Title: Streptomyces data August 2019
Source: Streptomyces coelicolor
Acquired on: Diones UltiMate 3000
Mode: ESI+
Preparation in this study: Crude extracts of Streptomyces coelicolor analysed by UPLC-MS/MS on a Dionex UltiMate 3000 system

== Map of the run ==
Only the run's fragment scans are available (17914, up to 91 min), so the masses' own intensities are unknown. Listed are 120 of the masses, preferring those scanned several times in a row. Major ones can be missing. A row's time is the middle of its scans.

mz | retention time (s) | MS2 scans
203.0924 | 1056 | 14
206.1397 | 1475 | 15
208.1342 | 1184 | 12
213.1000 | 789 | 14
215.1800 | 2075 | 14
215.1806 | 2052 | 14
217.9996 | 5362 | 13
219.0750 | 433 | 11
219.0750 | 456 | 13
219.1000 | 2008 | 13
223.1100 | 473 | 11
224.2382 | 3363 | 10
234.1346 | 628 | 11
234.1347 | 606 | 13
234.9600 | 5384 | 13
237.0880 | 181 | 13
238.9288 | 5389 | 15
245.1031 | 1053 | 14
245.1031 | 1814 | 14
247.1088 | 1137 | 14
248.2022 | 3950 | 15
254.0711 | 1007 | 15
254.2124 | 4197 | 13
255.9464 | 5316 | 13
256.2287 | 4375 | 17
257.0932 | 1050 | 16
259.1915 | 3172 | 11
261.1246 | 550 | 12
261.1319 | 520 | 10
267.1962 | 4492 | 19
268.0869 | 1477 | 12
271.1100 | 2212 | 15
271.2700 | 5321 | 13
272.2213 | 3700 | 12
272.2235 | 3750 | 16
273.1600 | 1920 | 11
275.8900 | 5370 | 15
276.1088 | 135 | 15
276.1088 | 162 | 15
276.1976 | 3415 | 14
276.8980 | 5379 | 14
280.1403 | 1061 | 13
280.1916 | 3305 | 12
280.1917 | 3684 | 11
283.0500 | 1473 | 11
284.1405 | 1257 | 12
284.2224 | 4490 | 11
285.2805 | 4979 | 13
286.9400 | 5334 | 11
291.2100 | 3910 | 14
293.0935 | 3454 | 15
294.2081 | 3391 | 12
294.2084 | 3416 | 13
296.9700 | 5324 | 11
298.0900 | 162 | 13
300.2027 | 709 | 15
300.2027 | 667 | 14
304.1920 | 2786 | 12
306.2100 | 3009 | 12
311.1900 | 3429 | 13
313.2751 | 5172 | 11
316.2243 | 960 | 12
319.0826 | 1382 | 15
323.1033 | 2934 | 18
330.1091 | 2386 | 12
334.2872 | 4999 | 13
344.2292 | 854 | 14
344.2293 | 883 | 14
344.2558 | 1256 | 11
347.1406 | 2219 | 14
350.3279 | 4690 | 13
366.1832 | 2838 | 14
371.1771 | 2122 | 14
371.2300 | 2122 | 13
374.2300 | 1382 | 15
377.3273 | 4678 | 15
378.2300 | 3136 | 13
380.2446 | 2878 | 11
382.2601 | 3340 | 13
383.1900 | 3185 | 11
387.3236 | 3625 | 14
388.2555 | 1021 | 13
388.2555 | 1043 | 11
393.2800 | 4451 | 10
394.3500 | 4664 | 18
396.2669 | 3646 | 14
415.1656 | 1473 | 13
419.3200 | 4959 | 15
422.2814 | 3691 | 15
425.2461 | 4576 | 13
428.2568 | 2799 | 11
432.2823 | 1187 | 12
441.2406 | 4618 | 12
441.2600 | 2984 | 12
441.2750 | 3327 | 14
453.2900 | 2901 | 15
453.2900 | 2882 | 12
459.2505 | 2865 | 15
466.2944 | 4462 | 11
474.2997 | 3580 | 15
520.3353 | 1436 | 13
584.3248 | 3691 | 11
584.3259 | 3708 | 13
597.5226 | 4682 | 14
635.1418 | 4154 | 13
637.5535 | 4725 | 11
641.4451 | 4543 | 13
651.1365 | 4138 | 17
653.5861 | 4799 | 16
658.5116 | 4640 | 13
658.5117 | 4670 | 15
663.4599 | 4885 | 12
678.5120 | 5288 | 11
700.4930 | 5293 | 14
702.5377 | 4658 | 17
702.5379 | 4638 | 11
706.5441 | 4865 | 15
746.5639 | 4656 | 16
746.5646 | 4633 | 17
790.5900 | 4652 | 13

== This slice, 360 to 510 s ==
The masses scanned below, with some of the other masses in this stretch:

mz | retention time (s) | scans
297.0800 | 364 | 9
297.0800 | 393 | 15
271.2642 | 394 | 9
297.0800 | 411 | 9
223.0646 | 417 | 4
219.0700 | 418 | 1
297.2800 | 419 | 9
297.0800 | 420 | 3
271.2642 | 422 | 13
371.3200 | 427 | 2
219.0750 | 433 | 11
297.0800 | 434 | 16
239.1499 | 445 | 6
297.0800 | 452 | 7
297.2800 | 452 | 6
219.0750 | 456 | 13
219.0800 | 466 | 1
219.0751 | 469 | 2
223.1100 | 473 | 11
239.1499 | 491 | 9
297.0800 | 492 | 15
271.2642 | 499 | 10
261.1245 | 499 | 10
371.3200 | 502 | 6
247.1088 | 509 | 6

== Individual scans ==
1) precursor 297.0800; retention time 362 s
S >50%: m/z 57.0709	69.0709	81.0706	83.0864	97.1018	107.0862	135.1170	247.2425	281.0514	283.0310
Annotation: Fragments with one fitting formula: 107.0862 C8H11+, 97.1018 C7H13+, 83.0864 C6H11+, 81.0706 C6H9+. No confident formula. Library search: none.

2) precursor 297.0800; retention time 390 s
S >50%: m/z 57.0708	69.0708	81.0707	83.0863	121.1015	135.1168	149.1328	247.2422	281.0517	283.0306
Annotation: Fragments with one fitting formula: 121.1015 C9H13+, 83.0863 C6H11+, 81.0707 C6H9+, 69.0708 C5H9+. No confident formula. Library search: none.

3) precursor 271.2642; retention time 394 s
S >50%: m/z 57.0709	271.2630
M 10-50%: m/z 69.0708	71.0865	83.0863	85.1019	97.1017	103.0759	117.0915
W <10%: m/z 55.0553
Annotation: Fragments with one fitting formula: 117.0915 C6H13O2+, 103.0759 C5H11O2+, 97.1017 C7H13+, 85.1019 C6H13+, 83.0863 C6H11+, 71.0865 C5H11+, 69.0708 C5H9+. No confident formula. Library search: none.

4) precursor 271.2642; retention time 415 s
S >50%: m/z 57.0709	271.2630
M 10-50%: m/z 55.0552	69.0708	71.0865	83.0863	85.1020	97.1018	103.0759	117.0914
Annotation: Fragments with one fitting formula: 117.0914 C6H13O2+, 103.0759 C5H11O2+, 97.1018 C7H13+, 85.1020 C6H13+, 83.0863 C6H11+, 71.0865 C5H11+. No confident formula. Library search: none.

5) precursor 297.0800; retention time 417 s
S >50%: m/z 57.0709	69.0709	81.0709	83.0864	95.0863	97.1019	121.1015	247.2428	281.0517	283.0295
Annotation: Fragments with one fitting formula: 121.1015 C9H13+, 97.1019 C7H13+, 95.0863 C7H11+, 83.0864 C6H11+. No confident formula. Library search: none.

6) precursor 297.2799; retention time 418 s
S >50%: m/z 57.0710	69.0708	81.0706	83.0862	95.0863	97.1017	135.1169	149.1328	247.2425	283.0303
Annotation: Composition C19H37O2+; not identified further. Confidence 1.00. Likely class: Fatty Acyls.
Fragment ions:
m/z 149.1328 C11H17+
m/z 135.1169 C10H15+
m/z 97.1017 C7H13+
m/z 95.0863 C7H11+
m/z 83.0862 C6H11+
m/z 81.0706 C6H9+
m/z 69.0708 C5H9+
m/z 57.0710 C4H9+

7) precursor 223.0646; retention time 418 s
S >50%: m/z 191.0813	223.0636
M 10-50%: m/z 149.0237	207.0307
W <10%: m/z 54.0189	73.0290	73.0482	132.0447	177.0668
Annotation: Fragments with one fitting formula: 132.0447 C8H6NO+, 73.0290 C3H5O2+. No confident formula. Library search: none.

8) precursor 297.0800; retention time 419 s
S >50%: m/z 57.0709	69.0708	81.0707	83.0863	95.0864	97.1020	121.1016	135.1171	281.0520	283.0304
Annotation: Fragments with one fitting formula: 135.1171 C10H15+, 121.1016 C9H13+, 97.1020 C7H13+, 95.0864 C7H11+, 83.0863 C6H11+, 81.0707 C6H9+, 69.0708 C5H9+. No confident formula. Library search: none.

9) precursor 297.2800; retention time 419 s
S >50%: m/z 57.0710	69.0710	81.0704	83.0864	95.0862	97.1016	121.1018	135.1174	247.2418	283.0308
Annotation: Composition C19H37O2+; not identified further. Confidence 1.00. Likely class: Fatty Acyls.
Fragment ions:
m/z 135.1174 C10H15+
m/z 121.1018 C9H13+
m/z 97.1016 C7H13+
m/z 95.0862 C7H11+
m/z 83.0864 C6H11+
m/z 81.0704 C6H9+
m/z 69.0710 C5H9+
m/z 57.0710 C4H9+

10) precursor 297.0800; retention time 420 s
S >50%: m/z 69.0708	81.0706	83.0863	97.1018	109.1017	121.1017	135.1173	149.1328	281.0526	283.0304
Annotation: Fragments with one fitting formula: 135.1173 C10H15+, 121.1017 C9H13+, 109.1017 C8H13+, 97.1018 C7H13+, 83.0863 C6H11+, 81.0706 C6H9+. No confident formula. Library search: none.

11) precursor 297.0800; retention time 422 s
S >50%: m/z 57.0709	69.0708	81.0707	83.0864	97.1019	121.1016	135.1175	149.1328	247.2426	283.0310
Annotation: Fragments with one fitting formula: 135.1175 C10H15+, 121.1016 C9H13+, 97.1019 C7H13+, 83.0864 C6H11+, 81.0707 C6H9+, 69.0708 C5H9+. No confident formula. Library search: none.

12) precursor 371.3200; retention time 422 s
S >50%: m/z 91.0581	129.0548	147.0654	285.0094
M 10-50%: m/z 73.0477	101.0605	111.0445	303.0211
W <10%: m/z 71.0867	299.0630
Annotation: Fragments with one fitting formula: 111.0445 C6H7O2+, 101.0605 C5H9O2+. No confident formula. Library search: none.

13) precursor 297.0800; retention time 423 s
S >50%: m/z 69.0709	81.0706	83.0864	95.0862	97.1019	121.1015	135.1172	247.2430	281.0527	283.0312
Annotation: Fragments with one fitting formula: 135.1172 C10H15+, 121.1015 C9H13+, 97.1019 C7H13+, 95.0862 C7H11+, 83.0864 C6H11+, 81.0706 C6H9+. No confident formula. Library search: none.

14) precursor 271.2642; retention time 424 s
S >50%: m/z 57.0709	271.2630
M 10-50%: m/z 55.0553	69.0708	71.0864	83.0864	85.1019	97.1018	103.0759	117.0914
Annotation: Fragments with one fitting formula: 117.0914 C6H13O2+, 103.0759 C5H11O2+, 97.1018 C7H13+, 85.1019 C6H13+, 83.0864 C6H11+, 71.0864 C5H11+, 69.0708 C5H9+. No confident formula. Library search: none.

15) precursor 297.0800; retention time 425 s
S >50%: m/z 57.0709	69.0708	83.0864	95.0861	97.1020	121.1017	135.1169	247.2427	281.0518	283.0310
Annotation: Fragments with one fitting formula: 121.1017 C9H13+, 97.1020 C7H13+, 95.0861 C7H11+, 83.0864 C6H11+, 69.0708 C5H9+. No confident formula. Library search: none.

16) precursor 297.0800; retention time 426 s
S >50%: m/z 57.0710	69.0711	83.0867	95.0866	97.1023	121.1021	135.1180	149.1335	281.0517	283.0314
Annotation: Fragments with one fitting formula: 135.1180 C10H15+, 121.1021 C9H13+, 97.1023 C7H13+, 95.0866 C7H11+. No confident formula. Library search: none.

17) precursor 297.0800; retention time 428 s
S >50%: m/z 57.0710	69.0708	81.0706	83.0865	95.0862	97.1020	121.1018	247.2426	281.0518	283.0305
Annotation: Fragments with one fitting formula: 121.1018 C9H13+, 97.1020 C7H13+, 95.0862 C7H11+, 83.0865 C6H11+, 81.0706 C6H9+, 69.0708 C5H9+. No confident formula. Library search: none.

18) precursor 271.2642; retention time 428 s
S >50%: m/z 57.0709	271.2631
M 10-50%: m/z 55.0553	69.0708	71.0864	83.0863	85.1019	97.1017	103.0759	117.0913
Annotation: Fragments with one fitting formula: 117.0913 C6H13O2+, 103.0759 C5H11O2+, 97.1017 C7H13+, 85.1019 C6H13+, 83.0863 C6H11+, 71.0864 C5H11+, 69.0708 C5H9+. No confident formula. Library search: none.

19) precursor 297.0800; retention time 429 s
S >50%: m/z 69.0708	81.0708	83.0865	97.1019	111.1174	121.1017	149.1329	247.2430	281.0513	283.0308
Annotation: Fragments with one fitting formula: 121.1017 C9H13+, 111.1174 C8H15+, 97.1019 C7H13+, 83.0865 C6H11+, 81.0708 C6H9+, 69.0708 C5H9+. No confident formula. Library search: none.

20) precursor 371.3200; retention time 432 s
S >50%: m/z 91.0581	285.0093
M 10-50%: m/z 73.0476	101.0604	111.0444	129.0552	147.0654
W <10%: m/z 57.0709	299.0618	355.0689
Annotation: Fragments with one fitting formula: 129.0552 C6H9O3+, 111.0444 C6H7O2+, 101.0604 C5H9O2+. No confident formula. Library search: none.

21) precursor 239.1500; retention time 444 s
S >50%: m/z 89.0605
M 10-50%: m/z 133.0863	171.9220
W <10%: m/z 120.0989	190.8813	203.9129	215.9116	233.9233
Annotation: Likely pentaethylene glycol, OCCOCCOCCOCCOCCO (C10H22O6, [M+H]+). Confidence 0.70.
Fragment ions:
m/z 133.0863 C6H13O3+ (C4H10O3 lost)
m/z 89.0605 C4H9O2+ (C6H14O4 lost)
Candidates for C10H22O6 [M+H]+, with the chance of each:
pentaethylene glycol, OCCOCCOCCOCCOCCO (0.70)
other (0.30)

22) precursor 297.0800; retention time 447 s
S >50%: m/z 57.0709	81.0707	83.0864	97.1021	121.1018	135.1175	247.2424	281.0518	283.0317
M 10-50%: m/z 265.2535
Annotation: Fragments with one fitting formula: 135.1175 C10H15+, 121.1018 C9H13+, 97.1021 C7H13+, 83.0864 C6H11+, 81.0707 C6H9+. No confident formula. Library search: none.

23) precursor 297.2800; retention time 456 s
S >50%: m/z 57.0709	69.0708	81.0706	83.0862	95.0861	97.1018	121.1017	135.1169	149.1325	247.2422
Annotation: Composition C19H37O2+; not identified further. Confidence 1.00. Likely class: Fatty Acyls.
Fragment ions:
m/z 149.1325 C11H17+
m/z 135.1169 C10H15+
m/z 121.1017 C9H13+
m/z 97.1018 C7H13+
m/z 95.0861 C7H11+
m/z 83.0862 C6H11+
m/z 81.0706 C6H9+
m/z 69.0708 C5H9+
m/z 57.0709 C4H9+

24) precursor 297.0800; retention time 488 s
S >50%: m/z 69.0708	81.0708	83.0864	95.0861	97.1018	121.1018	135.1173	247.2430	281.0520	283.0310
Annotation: Fragments with one fitting formula: 135.1173 C10H15+, 121.1018 C9H13+, 97.1018 C7H13+, 95.0861 C7H11+, 83.0864 C6H11+, 81.0708 C6H9+, 69.0708 C5H9+. No confident formula. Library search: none.

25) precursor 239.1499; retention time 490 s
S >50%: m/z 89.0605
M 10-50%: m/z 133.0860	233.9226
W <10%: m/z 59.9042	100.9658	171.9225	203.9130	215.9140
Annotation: Likely pentaethylene glycol, OCCOCCOCCOCCOCCO (C10H22O6, [M+H]+). Confidence 0.78. Likely class: Organooxygen compounds.
Fragment ions:
m/z 133.0860 C6H13O3+ (C4H10O3 lost)
m/z 89.0605 C4H9O2+ (C6H14O4 lost)
Candidates for C10H22O6 [M+H]+, with the chance of each:
pentaethylene glycol, OCCOCCOCCOCCOCCO (0.78)
other (0.22)

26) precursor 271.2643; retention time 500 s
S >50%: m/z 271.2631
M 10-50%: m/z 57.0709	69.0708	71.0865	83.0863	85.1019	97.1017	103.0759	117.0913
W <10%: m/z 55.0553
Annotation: Fragments with one fitting formula: 117.0913 C6H13O2+, 103.0759 C5H11O2+, 97.1017 C7H13+, 85.1019 C6H13+, 83.0863 C6H11+, 71.0865 C5H11+, 69.0708 C5H9+. No confident formula. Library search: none.

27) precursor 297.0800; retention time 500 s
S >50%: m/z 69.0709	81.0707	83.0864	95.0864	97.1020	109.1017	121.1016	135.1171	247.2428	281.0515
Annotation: Fragments with one fitting formula: 121.1016 C9H13+, 109.1017 C8H13+, 97.1020 C7H13+, 95.0864 C7H11+, 83.0864 C6H11+, 81.0707 C6H9+. No confident formula. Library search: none.

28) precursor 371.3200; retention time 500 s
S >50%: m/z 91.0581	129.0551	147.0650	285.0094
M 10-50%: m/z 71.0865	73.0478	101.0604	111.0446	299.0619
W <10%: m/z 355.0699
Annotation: Fragments with one fitting formula: 129.0551 C6H9O3+, 111.0446 C6H7O2+, 101.0604 C5H9O2+, 71.0865 C5H11+. No confident formula. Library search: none.

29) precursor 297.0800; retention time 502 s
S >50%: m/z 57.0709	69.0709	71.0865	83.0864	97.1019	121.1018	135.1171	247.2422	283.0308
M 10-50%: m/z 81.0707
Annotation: Fragments with one fitting formula: 135.1171 C10H15+, 121.1018 C9H13+, 97.1019 C7H13+, 83.0864 C6H11+, 81.0707 C6H9+, 71.0865 C5H11+. No confident formula. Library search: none.

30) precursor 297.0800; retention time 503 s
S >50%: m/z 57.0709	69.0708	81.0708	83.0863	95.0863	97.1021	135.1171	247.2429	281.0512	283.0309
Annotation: Fragments with one fitting formula: 135.1171 C10H15+, 97.1021 C7H13+, 95.0863 C7H11+, 83.0863 C6H11+, 81.0708 C6H9+, 69.0708 C5H9+. No confident formula. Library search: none.

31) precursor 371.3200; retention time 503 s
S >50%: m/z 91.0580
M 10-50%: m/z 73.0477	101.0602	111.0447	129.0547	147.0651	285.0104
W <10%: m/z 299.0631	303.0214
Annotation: Fragments with one fitting formula: 111.0447 C6H7O2+, 101.0602 C5H9O2+. No confident formula. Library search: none.

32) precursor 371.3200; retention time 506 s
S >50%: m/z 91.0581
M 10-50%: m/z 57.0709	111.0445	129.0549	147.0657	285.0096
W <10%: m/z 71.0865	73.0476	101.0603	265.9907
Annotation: Fragments with one fitting formula: 129.0549 C6H9O3+, 111.0445 C6H7O2+, 101.0603 C5H9O2+. No confident formula. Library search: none.

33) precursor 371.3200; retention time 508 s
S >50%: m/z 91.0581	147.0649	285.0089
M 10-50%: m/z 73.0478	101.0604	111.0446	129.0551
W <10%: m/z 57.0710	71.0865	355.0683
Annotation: Fragments with one fitting formula: 129.0551 C6H9O3+, 111.0446 C6H7O2+, 101.0604 C5H9O2+. No confident formula. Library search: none.

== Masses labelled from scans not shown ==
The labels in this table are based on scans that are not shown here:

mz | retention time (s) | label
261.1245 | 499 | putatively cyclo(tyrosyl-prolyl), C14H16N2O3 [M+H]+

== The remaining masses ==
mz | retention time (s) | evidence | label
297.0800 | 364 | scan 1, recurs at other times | unlabelled (perhaps background, or a peak's tail)
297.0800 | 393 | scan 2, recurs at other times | unlabelled (perhaps background, or a peak's tail)
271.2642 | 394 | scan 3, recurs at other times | unlabelled (perhaps background, or a peak's tail)
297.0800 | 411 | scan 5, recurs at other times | unlabelled (perhaps background, or a peak's tail)
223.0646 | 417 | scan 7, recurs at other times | unlabelled (perhaps background, or a peak's tail)
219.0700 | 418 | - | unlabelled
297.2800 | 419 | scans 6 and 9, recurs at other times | C19H37O2+ (perhaps background, or a peak's tail)
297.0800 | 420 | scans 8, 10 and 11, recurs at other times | unlabelled (perhaps background, or a peak's tail)
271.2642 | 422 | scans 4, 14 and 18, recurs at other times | unlabelled (perhaps background, or a peak's tail)
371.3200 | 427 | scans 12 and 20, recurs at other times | unlabelled (perhaps background, or a peak's tail)
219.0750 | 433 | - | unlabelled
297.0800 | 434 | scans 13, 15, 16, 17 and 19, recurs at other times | unlabelled (perhaps background, or a peak's tail)
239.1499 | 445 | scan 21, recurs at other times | likely pentaethylene glycol, C10H22O6 [M+H]+, usually a lab contaminant (perhaps background, or a peak's tail)
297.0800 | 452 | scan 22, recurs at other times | unlabelled (perhaps background, or a peak's tail)
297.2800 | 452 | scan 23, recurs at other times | C19H37O2+ (perhaps background, or a peak's tail)
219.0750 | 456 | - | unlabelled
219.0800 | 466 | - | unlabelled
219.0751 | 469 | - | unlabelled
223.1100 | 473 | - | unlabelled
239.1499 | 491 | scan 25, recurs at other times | likely pentaethylene glycol, C10H22O6 [M+H]+, usually a lab contaminant (perhaps background, or a peak's tail)
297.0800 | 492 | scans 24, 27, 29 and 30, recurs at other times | unlabelled (perhaps background, or a peak's tail)
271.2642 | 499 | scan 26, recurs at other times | unlabelled (perhaps background, or a peak's tail)
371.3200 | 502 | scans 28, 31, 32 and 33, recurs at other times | unlabelled (perhaps background, or a peak's tail)
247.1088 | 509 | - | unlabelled